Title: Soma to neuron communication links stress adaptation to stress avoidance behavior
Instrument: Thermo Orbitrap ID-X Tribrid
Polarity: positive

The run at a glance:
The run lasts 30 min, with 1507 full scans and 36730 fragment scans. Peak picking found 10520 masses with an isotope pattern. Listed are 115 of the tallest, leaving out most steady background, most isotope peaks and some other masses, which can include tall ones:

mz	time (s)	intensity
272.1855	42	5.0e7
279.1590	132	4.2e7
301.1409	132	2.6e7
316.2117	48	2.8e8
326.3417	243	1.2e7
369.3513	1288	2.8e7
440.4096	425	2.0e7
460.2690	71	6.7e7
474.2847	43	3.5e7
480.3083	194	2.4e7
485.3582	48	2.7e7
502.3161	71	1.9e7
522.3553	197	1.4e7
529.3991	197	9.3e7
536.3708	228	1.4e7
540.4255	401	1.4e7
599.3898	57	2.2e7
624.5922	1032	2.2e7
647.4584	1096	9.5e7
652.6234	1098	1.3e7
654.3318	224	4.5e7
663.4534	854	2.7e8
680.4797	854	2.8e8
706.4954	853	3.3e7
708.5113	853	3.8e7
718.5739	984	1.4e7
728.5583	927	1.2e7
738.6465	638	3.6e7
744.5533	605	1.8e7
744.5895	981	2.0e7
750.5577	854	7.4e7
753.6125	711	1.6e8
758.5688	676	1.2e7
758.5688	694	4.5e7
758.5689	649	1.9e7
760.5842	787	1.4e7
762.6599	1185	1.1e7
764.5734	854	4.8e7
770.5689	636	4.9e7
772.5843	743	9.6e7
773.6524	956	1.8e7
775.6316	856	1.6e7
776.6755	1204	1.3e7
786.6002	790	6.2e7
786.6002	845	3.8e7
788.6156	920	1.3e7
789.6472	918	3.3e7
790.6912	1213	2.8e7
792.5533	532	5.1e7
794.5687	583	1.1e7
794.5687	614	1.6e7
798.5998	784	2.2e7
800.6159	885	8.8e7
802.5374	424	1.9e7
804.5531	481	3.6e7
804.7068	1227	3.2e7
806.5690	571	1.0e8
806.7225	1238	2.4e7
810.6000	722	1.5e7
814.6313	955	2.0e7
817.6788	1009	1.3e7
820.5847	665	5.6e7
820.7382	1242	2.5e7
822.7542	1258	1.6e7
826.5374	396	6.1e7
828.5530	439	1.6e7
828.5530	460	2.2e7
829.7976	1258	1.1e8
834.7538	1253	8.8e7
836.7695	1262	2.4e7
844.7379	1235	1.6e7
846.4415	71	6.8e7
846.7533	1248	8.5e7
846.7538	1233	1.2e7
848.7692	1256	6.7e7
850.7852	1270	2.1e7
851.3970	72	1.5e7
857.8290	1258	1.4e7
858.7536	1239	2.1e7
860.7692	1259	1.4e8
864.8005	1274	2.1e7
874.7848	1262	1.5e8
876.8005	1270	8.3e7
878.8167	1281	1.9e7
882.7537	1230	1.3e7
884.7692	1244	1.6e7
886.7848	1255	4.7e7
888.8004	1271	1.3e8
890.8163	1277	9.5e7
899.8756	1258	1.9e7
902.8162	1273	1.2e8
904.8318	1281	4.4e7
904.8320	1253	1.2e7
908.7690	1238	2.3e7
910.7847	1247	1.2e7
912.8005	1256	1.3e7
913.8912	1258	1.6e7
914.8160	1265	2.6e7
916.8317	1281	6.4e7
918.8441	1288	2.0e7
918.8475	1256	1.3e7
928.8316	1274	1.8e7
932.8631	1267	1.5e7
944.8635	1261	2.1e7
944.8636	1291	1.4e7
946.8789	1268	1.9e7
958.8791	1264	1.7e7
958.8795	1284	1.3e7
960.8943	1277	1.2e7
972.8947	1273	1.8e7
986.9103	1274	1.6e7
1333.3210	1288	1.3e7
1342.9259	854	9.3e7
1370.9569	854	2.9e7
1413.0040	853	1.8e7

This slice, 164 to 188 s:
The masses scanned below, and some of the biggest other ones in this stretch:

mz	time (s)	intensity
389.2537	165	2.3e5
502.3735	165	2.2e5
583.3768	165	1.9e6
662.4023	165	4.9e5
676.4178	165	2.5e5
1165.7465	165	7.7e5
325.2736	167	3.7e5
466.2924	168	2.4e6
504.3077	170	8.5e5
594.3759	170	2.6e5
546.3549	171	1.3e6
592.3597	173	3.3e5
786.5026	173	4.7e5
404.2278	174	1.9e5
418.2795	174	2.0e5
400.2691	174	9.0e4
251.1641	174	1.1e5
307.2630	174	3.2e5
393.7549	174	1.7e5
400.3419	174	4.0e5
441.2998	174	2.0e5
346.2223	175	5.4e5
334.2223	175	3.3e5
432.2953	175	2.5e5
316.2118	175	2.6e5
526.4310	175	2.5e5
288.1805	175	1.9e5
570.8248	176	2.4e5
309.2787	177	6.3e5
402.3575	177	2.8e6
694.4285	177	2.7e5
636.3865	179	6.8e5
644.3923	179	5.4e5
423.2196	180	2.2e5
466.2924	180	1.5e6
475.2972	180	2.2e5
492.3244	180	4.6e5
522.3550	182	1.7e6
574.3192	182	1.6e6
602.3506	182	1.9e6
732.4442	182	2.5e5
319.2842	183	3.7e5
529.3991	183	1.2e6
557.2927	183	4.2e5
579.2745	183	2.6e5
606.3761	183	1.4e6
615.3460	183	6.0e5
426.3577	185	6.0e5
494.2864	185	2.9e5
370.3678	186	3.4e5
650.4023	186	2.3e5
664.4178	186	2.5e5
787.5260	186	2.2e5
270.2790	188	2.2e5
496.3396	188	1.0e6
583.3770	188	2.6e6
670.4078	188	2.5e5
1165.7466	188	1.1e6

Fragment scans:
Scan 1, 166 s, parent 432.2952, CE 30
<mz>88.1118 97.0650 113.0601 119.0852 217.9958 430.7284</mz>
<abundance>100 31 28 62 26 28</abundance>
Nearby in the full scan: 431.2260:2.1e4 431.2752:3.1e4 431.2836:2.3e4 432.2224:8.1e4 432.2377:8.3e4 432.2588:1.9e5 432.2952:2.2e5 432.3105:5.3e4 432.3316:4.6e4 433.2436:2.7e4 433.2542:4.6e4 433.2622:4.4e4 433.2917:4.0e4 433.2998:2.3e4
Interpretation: Ion formula probably C22H42NO7+. A better scan would help confirm this. Estimated probability 0.71. The spectrum may be mixed.
Assigned peaks:
- 88.1118 C5H14N+
- 97.0650 C6H9O+
- 113.0601 C6H9O2+
- 119.0852 C9H11+

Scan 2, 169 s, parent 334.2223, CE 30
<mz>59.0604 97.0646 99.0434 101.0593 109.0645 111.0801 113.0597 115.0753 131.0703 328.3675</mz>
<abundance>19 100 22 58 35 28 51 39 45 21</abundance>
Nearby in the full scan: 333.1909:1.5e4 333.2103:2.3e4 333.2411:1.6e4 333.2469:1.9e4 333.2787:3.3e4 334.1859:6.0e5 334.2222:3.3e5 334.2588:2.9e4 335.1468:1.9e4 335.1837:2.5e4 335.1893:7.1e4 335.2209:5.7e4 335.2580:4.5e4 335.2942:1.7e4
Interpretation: C16H32NO6+; most likely C16H28O6 as [M+NH4]+. No structure assigned. Estimated probability 0.75. The spectrum may be mixed.
Assigned peaks:
- 97.0646 C6H9O+
- 99.0434 C5H7O2+
- 101.0593 C5H9O2+
- 109.0645 C7H9O+
- 111.0801 C7H11O+
- 113.0597 C6H9O2+
- 115.0753 C6H11O2+
- 131.0703 C6H11O3+

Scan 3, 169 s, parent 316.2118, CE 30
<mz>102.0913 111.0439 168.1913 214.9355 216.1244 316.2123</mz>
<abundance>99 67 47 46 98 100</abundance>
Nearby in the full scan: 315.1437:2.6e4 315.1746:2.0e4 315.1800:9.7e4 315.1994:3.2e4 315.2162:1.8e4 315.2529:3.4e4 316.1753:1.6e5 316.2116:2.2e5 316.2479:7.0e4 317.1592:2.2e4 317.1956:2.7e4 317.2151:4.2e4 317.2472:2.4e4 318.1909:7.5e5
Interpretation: Composition C16H30NO5+; not identified further. A better scan would help confirm this. The spectrum may be mixed.

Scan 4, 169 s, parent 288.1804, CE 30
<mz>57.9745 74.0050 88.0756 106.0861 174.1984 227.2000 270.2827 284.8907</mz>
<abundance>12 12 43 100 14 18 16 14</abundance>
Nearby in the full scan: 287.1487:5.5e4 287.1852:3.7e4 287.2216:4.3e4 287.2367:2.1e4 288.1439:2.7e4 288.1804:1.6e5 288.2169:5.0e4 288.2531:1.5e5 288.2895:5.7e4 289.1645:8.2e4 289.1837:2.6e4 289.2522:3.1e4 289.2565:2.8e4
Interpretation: Ion formula probably C14H26NO5+. A better scan would help confirm this. Estimated probability 0.84. The spectrum may be mixed.
Assigned peaks:
- 88.0756 C4H10NO+
- 106.0861 C4H12NO2+ loss of C10H14O3

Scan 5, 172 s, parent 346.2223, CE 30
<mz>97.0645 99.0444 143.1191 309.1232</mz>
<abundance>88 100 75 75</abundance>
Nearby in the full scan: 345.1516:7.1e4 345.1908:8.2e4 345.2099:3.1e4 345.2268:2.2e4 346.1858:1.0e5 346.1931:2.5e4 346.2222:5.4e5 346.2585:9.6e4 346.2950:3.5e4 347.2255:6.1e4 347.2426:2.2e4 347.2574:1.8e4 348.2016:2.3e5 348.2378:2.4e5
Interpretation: Ion formula probably C17H32NO6+. Estimated probability 0.72.
Assigned peaks:
- 97.0645 C6H9O+
- 99.0444 C5H7O2+

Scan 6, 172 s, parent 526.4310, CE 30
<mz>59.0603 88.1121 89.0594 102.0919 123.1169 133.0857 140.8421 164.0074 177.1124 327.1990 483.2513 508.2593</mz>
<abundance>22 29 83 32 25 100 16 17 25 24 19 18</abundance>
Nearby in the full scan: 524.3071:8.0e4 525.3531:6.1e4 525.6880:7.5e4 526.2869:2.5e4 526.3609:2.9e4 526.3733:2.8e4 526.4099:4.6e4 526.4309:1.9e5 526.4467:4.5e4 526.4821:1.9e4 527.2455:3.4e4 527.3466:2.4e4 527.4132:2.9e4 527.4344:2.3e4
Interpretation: Composition C27H60NO8+; not identified further. A better scan would help confirm this. Estimated probability 0.92. The spectrum may be mixed.
Assigned peaks:
- 123.1169 C9H15+

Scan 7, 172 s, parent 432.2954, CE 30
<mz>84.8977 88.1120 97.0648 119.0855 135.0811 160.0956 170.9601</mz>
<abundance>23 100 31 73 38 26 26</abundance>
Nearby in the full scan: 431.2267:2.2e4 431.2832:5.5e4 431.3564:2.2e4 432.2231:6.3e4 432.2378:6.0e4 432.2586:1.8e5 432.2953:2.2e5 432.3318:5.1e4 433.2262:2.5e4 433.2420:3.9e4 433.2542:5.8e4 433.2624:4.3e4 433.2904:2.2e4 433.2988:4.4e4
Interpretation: Ion formula probably C22H42NO7+. A better scan would help confirm this. Estimated probability 0.71. The spectrum may be mixed.
Assigned peaks:
- 88.1120 C5H14N+
- 97.0648 C6H9O+
- 119.0855 C9H11+
- 135.0811 C9H11O+
- 160.0956 C7H14NO3+

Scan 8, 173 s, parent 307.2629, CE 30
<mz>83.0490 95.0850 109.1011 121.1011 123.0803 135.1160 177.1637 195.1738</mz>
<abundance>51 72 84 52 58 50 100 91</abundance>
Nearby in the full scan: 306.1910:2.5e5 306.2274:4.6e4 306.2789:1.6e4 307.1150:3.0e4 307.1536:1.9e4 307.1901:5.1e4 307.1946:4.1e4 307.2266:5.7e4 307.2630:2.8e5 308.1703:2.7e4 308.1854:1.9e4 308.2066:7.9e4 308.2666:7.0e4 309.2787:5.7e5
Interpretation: Composition C20H35O2+; not identified further. Estimated probability 0.99.
Assigned peaks:
- 83.0490 C5H7O+
- 95.0850 C7H11+
- 109.1011 C8H13+ loss of C12H22O2
- 121.1011 C9H13+ loss of C11H22O2
- 123.0803 C8H11O+ loss of C12H24O
- 135.1160 C10H15+ loss of C10H20O2
- 177.1637 C13H21+ loss of C7H14O2
- 195.1738 C13H23O+ loss of C7H12O
Possible structures for C20H34O2 [M+H]+ (probability):
- 11% 16-hydroxy-2,6,10,14-tetramethylhexadeca-2,6,14-trien-4-one, CC(C)=CC(=O)CC(C)=CCCC(C)CCCC(C)=CCO
- 89% none of these

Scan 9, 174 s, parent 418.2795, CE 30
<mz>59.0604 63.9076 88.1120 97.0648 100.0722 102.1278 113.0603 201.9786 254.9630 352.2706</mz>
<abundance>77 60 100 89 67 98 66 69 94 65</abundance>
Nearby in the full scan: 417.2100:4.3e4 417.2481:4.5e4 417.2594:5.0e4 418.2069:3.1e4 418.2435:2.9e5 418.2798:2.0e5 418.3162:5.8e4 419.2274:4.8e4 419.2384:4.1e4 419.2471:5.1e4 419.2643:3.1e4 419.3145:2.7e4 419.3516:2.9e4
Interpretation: Ion formula probably C21H40NO7+. A better scan would help confirm this. The spectrum may be mixed.

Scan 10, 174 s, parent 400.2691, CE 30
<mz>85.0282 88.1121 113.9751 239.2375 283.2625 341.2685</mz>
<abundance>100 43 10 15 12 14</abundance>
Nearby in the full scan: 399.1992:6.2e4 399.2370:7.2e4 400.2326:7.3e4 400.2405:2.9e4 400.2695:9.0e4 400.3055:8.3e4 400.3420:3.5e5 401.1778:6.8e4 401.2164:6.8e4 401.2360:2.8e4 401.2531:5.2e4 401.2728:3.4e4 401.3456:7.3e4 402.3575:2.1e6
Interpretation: Ion formula probably C21H38NO6+. Estimated probability 0.64. The spectrum may be mixed.
Assigned peaks:
- 85.0282 C4H5O2+
- 88.1121 C5H14N+
- 283.2625 C18H35O2+ loss of C3H3NO4
- 341.2685 C20H37O4+ loss of CHNO2

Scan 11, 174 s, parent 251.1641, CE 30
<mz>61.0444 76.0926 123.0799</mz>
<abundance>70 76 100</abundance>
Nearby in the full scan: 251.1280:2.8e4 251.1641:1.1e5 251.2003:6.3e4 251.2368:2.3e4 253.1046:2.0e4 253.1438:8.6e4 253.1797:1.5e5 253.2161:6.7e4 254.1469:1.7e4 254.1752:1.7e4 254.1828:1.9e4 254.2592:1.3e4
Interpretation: Ion formula probably C15H23O3+.

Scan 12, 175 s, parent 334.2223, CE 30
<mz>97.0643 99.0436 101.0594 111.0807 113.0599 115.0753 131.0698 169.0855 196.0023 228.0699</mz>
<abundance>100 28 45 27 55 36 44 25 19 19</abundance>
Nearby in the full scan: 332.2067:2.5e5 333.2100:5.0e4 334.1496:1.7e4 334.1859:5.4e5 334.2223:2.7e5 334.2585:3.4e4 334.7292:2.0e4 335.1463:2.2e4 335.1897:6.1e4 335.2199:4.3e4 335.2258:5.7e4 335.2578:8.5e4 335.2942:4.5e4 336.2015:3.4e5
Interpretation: C16H32NO6+; most likely C16H28O6 as [M+NH4]+. No structure assigned. Estimated probability 0.76. The spectrum may be mixed.
Assigned peaks:
- 97.0643 C6H9O+
- 99.0436 C5H7O2+
- 101.0594 C5H9O2+
- 111.0807 C7H11O+
- 113.0599 C6H9O2+
- 115.0753 C6H11O2+
- 131.0698 C6H11O3+
- 169.0855 C9H13O3+

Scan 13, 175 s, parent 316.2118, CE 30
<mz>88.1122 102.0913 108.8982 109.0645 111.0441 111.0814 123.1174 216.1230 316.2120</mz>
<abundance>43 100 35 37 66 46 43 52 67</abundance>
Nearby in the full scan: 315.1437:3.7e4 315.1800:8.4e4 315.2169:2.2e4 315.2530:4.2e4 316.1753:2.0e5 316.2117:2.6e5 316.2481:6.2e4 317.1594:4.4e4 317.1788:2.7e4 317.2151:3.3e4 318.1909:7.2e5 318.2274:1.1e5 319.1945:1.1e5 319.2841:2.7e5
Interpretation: Ion formula probably C16H30NO5+. Estimated probability 0.65. The spectrum may be mixed.
Assigned peaks:
- 88.1122 C5H14N+
- 102.0913 C5H12NO+
- 109.0645 C7H9O+
- 111.0441 C6H7O2+
- 123.1174 C9H15+ loss of C7H15NO5
- 216.1230 C10H18NO4+ loss of C6H12O
- 316.2120 C16H30NO5+ (precursor)
Possible structures for C16H29NO5 [M+H]+ (probability):
- 16% COC(=O)CCC(=O)OCCN1C(C)(C)CC(O)CC1(C)C
- 84% none of these

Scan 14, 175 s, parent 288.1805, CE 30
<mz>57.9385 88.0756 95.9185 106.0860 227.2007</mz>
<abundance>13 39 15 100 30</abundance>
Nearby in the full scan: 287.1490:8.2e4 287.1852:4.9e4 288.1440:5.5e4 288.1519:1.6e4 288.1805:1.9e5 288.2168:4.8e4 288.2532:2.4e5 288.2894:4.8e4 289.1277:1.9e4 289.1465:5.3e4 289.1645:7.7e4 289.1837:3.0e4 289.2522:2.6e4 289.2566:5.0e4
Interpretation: Composition C14H26NO5+; not identified further. A better scan would help confirm this. Estimated probability 0.91. The spectrum may be mixed.
Assigned peaks:
- 88.0756 C4H10NO+
- 106.0860 C4H12NO2+ loss of C10H14O3

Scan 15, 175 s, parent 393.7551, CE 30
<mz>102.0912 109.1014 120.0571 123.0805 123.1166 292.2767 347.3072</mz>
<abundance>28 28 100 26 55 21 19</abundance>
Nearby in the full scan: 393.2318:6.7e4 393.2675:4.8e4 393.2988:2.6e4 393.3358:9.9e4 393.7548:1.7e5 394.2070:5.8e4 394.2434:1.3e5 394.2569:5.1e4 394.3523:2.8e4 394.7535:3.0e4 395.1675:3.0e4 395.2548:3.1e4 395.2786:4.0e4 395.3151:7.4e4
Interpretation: Low-mass fragments fit 123.1166 C9H15+, 123.0805 C8H11O+, 109.1014 C8H13+, 102.0912 C5H12NO+. The spectrum may be mixed.

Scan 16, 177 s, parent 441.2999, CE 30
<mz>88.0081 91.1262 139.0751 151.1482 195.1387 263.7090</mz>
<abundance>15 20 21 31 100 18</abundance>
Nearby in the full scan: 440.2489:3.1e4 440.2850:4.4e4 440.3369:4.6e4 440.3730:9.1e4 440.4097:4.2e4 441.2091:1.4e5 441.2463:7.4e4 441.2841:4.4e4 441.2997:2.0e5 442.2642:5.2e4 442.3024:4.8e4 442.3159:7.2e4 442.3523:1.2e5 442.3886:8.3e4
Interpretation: Low-mass fragments fit 151.1482 C11H19+, 139.0751 C8H11O2+. The spectrum may be mixed.

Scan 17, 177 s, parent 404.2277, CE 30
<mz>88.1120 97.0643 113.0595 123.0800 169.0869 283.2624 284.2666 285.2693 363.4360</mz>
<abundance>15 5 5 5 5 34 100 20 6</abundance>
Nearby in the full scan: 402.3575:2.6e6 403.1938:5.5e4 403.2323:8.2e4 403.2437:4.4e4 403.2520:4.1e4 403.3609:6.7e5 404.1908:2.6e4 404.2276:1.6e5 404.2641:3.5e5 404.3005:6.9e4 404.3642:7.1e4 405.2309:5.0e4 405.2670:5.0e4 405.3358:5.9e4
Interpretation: Low-mass fragments fit 123.0800 C8H11O+, 97.0643 C6H9O+, 88.1120 C5H14N+. The spectrum may be mixed.

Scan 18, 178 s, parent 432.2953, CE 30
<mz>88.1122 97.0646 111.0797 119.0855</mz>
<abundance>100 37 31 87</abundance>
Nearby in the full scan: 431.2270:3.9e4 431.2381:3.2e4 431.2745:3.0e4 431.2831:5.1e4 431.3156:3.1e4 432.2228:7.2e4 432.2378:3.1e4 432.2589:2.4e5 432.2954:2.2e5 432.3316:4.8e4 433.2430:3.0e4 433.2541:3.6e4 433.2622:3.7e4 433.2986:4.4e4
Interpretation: Ion formula probably C22H42NO7+. Estimated probability 0.72. The spectrum may be mixed.
Assigned peaks:
- 88.1122 C5H14N+
- 97.0646 C6H9O+
- 111.0797 C7H11O+
- 119.0855 C9H11+

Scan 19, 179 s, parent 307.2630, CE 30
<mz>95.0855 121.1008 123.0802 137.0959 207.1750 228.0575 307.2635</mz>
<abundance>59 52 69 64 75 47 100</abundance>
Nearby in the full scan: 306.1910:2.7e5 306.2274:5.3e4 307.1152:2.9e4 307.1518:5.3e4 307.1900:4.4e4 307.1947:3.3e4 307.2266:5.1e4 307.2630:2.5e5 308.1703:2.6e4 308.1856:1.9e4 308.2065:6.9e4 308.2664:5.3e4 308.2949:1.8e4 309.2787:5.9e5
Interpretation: Composition C20H35O2+; not identified further. Estimated probability 0.97.
Assigned peaks:
- 95.0855 C7H11+
- 121.1008 C9H13+ loss of C11H22O2
- 123.0802 C8H11O+ loss of C12H24O
- 137.0959 C9H13O+ loss of C11H22O
- 307.2635 C20H35O2+ (precursor)
Possible structures for C20H34O2 [M+H]+ (probability):
- 8% CC(CCO)CCC1(C)C(C)CCC2(C)C(C=O)=CCCC21
- 4% CCC(=O)CCC(C)C1CCC2(C)C(=O)CCCC2C1CC
- 4% Fusicoserpenol A, C=C1CCC2C(C)(CCC2(O)C(C)C)CC2C1CCC2(C)O
- 84% none of these

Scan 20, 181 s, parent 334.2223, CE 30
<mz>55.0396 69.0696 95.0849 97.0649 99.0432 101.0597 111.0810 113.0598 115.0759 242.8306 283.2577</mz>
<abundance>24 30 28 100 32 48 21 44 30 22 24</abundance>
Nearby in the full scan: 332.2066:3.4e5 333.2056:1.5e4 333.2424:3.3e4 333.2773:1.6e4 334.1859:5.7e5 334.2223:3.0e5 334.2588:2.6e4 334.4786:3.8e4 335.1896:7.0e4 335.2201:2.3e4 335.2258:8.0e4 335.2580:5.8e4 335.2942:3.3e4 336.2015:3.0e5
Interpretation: Ion formula probably C16H32NO6+. Estimated probability 0.78. The spectrum may be mixed.
Assigned peaks:
- 69.0696 C5H9+
- 95.0849 C7H11+
- 97.0649 C6H9O+
- 99.0432 C5H7O2+
- 101.0597 C5H9O2+
- 111.0810 C7H11O+
- 113.0598 C6H9O2+
- 115.0759 C6H11O2+

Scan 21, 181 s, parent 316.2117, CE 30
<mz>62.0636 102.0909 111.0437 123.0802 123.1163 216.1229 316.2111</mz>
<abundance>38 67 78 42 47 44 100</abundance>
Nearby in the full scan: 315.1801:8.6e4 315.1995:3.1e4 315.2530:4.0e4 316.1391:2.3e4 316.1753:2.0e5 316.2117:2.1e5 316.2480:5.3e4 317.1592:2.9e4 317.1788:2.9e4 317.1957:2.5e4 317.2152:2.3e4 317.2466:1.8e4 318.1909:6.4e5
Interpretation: Ion formula probably C16H30NO5+. Estimated probability 0.65. The spectrum may be mixed.
Assigned peaks:
- 102.0909 C5H12NO+
- 111.0437 C6H7O2+
- 123.0802 C8H11O+ loss of C8H19NO4
- 123.1163 C9H15+ loss of C7H15NO5
- 216.1229 C10H18NO4+ loss of C6H12O
- 316.2111 C16H30NO5+ (precursor)
Possible structures for C16H29NO5 [M+H]+ (probability):
- 43% COC(=O)CCC(=O)OCCN1C(C)(C)CC(O)CC1(C)C
- 57% none of these

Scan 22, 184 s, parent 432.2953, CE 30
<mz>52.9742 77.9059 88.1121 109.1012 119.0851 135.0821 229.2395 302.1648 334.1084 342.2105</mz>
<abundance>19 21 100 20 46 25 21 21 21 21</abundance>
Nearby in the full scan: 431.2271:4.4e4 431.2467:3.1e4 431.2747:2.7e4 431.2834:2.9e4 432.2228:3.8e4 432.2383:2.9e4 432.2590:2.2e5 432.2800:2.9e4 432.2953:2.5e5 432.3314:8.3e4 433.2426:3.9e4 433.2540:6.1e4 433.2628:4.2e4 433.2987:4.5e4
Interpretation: Ion formula probably C22H42NO7+. A better scan would help confirm this. Estimated probability 0.71. The spectrum may be mixed.
Assigned peaks:
- 88.1121 C5H14N+
- 109.1012 C8H13+
- 119.0851 C9H11+

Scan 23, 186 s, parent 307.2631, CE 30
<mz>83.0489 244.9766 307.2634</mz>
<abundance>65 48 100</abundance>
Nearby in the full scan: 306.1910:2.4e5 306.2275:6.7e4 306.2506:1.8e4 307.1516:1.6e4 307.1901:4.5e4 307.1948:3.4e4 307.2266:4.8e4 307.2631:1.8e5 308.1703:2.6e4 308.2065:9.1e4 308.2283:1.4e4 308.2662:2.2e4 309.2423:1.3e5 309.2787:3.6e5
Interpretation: Composition C20H35O2+; not identified further. A better scan would help confirm this. Estimated probability 0.96.
Assigned peaks:
- 83.0489 C5H7O+
- 307.2634 C20H35O2+ (precursor)

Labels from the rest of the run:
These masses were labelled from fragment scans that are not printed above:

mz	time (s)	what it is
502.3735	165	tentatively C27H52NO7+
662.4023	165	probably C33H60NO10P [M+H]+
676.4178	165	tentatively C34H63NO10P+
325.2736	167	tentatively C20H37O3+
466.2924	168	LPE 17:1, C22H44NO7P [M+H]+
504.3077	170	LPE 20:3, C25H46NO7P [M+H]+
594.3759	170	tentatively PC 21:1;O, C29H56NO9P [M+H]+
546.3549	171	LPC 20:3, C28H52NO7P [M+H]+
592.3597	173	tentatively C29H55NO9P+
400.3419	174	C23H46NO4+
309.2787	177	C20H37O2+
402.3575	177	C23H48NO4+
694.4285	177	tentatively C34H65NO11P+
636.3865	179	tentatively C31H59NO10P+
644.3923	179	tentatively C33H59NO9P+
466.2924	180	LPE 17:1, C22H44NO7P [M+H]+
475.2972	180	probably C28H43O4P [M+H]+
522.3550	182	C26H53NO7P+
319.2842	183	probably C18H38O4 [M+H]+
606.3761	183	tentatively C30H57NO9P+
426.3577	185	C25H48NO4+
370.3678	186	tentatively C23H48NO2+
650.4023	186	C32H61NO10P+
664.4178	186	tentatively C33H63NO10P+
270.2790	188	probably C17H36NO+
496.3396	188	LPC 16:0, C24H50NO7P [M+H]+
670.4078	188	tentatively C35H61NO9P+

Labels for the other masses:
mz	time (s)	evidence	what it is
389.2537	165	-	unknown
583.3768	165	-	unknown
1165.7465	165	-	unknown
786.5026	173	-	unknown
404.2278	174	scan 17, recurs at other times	unknown (perhaps background, or a peak's tail)
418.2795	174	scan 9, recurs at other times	tentatively C21H40NO7+ (the spectrum may be mixed) (perhaps background, or a peak's tail)
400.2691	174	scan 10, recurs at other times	tentatively C21H38NO6+ (the spectrum may be mixed) (perhaps background, or a peak's tail)
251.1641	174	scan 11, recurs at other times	tentatively C15H23O3+ (perhaps background, or a peak's tail)
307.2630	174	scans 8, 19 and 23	C20H35O2+
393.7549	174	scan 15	unknown
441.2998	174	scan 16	unknown
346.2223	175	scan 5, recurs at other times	tentatively C17H32NO6+ (perhaps background, or a peak's tail)
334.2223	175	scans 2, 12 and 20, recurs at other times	probably C16H28O6 [M+NH4]+ (the spectrum may be mixed) (perhaps background, or a peak's tail)
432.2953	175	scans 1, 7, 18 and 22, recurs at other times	tentatively C22H42NO7+ (the spectrum may be mixed) (perhaps background, or a peak's tail)
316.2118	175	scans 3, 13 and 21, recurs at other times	probably C16H30NO5+ (the spectrum may be mixed) (perhaps background, or a peak's tail)
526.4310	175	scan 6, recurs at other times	probably C27H60NO8+ (the spectrum may be mixed) (perhaps background, or a peak's tail)
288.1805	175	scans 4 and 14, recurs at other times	tentatively C14H26NO5+ (the spectrum may be mixed) (perhaps background, or a peak's tail)
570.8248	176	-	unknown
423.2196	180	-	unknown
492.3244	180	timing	probably [M+NH4]+ of the molecule that gives 475.2972 (C28H43O4P)
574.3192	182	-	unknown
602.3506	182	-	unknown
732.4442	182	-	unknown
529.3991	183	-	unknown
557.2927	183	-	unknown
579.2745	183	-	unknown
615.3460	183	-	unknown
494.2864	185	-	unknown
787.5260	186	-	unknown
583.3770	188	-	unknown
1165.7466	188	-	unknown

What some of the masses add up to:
- At 180 s, 2 masses probably come from one molecule, C28H43O4P: 475.2972 [M+H]+ and 492.3244 [M+NH4]+.